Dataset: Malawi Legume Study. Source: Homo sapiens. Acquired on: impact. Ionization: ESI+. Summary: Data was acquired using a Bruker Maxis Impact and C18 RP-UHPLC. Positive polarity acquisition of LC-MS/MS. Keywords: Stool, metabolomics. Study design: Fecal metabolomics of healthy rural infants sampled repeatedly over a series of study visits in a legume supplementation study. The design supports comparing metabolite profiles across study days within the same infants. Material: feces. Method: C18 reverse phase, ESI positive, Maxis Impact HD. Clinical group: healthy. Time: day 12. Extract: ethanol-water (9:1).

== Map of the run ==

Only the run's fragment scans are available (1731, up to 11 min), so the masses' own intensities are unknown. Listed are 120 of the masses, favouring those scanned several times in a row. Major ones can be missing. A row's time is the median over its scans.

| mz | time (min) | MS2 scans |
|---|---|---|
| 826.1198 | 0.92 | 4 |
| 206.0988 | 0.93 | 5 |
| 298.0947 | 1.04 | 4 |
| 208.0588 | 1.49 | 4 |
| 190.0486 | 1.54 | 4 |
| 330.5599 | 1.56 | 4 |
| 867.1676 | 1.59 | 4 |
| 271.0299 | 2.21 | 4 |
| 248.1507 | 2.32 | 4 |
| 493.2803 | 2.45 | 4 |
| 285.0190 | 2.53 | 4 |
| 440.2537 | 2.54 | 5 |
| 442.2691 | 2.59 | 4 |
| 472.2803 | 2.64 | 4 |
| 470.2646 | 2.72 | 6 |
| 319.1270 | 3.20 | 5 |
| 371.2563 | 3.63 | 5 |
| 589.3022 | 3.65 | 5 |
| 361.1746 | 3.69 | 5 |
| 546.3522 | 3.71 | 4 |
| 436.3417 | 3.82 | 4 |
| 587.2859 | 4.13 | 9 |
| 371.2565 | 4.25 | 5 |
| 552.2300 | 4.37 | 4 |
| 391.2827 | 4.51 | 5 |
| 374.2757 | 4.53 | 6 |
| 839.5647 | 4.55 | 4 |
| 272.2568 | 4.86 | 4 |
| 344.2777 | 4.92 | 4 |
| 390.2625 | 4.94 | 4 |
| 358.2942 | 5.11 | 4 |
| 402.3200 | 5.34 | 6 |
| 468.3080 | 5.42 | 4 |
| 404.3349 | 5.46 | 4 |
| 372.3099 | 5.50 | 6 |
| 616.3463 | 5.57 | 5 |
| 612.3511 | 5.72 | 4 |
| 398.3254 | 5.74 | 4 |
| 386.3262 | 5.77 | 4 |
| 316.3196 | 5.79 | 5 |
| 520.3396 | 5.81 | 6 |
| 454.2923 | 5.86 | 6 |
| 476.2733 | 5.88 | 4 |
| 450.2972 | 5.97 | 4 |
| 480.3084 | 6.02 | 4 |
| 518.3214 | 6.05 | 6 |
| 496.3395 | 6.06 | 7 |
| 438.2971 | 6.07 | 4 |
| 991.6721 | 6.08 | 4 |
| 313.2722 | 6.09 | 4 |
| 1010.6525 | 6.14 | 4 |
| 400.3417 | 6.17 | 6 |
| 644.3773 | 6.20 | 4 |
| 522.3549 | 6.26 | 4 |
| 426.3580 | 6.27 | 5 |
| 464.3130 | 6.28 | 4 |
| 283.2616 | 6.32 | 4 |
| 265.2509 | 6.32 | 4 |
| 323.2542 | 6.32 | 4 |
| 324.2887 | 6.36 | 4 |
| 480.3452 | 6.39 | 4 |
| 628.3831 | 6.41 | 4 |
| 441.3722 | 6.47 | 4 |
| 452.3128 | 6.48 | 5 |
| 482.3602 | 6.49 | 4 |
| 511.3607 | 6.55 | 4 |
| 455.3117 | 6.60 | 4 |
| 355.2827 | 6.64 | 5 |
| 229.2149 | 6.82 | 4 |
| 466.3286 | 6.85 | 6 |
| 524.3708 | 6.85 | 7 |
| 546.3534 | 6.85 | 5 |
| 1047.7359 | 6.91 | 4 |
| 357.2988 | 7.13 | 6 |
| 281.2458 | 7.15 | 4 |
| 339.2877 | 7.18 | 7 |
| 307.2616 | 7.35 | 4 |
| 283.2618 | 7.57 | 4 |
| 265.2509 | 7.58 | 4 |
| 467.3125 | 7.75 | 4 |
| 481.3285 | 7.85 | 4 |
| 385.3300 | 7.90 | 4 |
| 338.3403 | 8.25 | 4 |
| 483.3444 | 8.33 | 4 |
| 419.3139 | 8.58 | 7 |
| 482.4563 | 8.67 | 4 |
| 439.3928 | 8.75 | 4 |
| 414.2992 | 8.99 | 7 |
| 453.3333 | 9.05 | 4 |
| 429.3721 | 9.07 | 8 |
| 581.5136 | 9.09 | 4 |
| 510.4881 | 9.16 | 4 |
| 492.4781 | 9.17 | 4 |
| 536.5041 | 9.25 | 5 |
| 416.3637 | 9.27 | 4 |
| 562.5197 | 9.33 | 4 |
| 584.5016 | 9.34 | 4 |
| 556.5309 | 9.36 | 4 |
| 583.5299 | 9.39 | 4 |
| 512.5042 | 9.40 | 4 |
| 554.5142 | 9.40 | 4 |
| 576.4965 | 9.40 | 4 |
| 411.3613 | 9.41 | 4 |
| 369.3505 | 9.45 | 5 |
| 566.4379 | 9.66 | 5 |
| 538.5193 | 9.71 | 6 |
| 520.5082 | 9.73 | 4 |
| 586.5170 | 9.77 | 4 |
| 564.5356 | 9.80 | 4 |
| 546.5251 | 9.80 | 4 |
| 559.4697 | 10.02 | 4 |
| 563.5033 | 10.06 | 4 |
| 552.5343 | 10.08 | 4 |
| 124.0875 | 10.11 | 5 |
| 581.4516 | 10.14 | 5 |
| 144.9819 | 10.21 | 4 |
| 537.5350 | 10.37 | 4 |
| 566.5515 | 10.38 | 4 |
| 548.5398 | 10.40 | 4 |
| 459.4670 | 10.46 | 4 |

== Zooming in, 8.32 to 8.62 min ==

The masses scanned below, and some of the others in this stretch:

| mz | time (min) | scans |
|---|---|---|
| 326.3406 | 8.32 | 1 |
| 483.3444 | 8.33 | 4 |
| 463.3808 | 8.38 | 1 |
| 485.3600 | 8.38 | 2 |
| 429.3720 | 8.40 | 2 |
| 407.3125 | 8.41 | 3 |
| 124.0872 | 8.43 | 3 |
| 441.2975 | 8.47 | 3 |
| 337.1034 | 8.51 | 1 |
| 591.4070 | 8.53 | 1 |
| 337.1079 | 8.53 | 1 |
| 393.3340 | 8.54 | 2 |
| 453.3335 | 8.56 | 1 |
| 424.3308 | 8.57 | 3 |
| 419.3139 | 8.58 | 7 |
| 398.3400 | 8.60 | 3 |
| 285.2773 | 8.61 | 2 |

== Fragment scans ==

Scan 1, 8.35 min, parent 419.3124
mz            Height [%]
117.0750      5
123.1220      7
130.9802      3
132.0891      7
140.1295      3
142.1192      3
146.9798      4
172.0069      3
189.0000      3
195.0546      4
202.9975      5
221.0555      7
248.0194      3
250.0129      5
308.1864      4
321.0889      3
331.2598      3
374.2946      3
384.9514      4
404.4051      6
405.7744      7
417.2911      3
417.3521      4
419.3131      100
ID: Best ion formula, uncertain: C26H43O4+. This scan alone may not settle the call.

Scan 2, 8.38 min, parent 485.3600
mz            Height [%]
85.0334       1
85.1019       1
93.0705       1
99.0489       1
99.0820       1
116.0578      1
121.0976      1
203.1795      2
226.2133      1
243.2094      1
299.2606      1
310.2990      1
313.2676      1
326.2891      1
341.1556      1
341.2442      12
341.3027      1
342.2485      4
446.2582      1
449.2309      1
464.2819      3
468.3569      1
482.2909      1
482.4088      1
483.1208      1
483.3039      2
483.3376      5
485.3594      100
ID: Fragments with one fitting formula: 93.0705 C7H9+, 85.1019 C6H13+. No formula scored well. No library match.

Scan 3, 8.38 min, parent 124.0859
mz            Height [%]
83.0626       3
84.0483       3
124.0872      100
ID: The ion is C6H10N3+. This scan alone may not settle the call.

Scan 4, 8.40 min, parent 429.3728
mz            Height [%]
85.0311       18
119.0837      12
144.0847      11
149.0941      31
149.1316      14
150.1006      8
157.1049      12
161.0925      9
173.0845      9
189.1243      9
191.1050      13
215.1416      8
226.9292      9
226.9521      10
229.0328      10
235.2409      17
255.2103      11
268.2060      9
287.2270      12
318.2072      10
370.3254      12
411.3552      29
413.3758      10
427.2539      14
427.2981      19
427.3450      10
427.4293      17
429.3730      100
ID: Best ion formula, uncertain: C29H49O2+. This scan alone may not settle the call.

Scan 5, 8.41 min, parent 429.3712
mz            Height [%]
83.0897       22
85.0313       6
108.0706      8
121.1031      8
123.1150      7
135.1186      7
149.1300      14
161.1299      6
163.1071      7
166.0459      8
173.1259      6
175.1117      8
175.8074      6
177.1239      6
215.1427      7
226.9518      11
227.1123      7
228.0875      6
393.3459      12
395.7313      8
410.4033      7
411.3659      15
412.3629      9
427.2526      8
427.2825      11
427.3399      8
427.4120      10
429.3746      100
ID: Best ion formula, uncertain: C29H49O2+.

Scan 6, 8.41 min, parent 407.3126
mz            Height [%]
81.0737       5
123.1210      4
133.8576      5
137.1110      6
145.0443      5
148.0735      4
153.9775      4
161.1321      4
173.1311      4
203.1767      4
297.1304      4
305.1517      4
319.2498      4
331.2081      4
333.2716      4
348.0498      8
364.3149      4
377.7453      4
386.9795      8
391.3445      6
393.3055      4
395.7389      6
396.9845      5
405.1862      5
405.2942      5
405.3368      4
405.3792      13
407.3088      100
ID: Best ion formula, uncertain: C23H44NaO4+. Another ion of the same compound would help confirm this.

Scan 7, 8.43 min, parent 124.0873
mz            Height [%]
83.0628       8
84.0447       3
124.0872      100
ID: Best ion formula, uncertain: C6H10N3+. This scan alone may not settle the call.

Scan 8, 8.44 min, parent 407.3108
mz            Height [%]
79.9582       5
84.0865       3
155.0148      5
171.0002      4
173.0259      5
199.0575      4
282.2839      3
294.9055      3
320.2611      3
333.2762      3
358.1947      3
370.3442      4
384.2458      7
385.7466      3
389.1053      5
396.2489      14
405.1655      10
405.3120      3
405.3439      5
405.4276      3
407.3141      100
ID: Best ion formula, uncertain: C23H44NaO4+. Another ion of the same compound would help confirm this.

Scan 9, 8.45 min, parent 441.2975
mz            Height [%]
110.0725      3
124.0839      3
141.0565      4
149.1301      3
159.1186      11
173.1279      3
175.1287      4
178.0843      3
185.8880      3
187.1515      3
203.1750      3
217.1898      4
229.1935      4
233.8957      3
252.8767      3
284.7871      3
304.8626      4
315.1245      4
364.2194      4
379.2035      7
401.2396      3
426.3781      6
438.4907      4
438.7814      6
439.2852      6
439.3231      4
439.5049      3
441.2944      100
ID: Best ion formula, uncertain: C26H42NaO4+. Another ion of the same compound would help confirm this.

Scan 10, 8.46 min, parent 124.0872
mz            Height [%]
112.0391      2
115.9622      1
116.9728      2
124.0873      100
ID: Best ion formula, uncertain: C6H10N3+. This scan alone may not settle the call.

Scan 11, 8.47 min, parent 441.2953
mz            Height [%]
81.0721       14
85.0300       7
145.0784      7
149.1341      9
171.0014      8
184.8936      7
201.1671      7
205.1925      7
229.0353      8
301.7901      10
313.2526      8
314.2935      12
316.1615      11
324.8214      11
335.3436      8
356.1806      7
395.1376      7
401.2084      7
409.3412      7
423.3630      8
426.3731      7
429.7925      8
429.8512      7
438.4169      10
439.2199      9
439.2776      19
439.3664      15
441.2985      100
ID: The ion is C26H42NaO4+. Another ion of the same compound would help confirm this.

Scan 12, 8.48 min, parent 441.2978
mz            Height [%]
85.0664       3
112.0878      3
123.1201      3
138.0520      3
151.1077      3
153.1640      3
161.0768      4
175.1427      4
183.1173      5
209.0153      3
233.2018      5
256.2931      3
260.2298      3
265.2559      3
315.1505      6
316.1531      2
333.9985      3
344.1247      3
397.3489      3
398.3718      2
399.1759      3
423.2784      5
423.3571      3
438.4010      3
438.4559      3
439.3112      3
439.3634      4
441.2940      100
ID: Best ion formula, uncertain: C26H42NaO4+. Another ion of the same compound would help confirm this.

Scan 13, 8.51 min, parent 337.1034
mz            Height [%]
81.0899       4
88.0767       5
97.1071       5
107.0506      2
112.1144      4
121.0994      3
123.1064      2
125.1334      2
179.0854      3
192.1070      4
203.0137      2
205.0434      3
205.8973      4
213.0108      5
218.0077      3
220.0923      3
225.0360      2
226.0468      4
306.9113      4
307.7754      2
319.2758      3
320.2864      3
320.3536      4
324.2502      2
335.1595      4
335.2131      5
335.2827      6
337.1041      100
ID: Best ion formula, uncertain: C18H18NaO5+. This scan alone may not settle the call.

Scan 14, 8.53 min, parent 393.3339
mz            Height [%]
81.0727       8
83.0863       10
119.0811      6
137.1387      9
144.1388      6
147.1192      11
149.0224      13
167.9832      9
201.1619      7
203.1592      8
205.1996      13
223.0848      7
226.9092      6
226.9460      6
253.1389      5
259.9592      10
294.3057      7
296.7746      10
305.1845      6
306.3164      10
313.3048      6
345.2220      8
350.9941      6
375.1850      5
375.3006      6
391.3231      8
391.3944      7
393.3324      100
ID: Best ion formula, uncertain: C25H45O3+.

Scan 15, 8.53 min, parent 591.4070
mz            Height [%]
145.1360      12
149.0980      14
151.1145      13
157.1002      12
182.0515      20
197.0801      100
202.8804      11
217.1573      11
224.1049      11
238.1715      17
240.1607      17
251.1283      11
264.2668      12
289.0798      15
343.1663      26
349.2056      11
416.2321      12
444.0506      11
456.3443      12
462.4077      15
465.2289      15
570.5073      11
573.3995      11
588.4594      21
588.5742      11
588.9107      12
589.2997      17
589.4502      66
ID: Neutral losses: H2O to 573.3995. No formula scored well. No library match.

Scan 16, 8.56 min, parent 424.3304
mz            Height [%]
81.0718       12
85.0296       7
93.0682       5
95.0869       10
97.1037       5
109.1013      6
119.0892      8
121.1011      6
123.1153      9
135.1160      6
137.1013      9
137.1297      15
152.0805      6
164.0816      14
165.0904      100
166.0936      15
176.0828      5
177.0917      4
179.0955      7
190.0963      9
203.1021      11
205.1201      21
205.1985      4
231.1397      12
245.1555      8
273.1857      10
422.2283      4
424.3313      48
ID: Fragments with one fitting formula: 121.1011 C9H13+, 109.1013 C8H13+, 85.0296 C4H5O2+. No formula scored well. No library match.

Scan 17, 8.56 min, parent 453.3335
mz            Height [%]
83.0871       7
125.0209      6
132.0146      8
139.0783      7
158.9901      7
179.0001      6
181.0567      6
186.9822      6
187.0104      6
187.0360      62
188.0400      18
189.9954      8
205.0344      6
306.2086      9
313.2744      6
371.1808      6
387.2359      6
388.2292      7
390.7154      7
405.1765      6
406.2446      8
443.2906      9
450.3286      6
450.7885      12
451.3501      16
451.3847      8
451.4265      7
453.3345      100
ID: Best ion formula, uncertain: C30H45O3+. Some main peaks are unassigned, so the spectrum may be mixed.

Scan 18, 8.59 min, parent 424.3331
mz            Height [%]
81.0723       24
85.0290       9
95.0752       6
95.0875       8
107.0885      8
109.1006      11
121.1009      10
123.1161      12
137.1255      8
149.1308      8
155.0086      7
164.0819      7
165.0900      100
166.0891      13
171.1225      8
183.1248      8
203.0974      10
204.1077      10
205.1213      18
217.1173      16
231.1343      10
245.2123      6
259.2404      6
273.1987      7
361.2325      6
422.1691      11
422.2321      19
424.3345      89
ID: Fragments with one fitting formula: 121.1009 C9H13+, 85.0290 C4H5O2+. No formula scored well. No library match.

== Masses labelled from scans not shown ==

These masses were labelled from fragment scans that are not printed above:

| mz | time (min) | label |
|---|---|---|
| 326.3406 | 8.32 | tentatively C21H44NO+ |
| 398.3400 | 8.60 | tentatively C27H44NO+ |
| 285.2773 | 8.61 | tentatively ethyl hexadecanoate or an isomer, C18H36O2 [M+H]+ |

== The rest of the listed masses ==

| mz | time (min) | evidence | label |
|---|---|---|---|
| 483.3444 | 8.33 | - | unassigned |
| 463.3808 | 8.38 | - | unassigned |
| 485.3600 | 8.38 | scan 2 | unassigned |
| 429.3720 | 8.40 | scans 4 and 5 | tentatively C29H49O2+ |
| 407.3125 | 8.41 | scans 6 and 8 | tentatively C23H44NaO4+ |
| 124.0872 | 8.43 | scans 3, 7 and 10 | probably C6H10N3+ |
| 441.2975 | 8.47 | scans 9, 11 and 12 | tentatively C26H42NaO4+ |
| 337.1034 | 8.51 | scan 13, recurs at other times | tentatively C18H18NaO5+ (perhaps background, or a peak's tail) |
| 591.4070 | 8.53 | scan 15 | unassigned |
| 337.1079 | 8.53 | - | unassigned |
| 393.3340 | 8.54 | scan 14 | tentatively C25H45O3+ |
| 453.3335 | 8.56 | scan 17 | tentatively C30H45O3+ (the spectrum may be mixed) |
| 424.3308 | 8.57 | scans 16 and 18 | unassigned |
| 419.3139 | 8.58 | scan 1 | tentatively C26H43O4+ |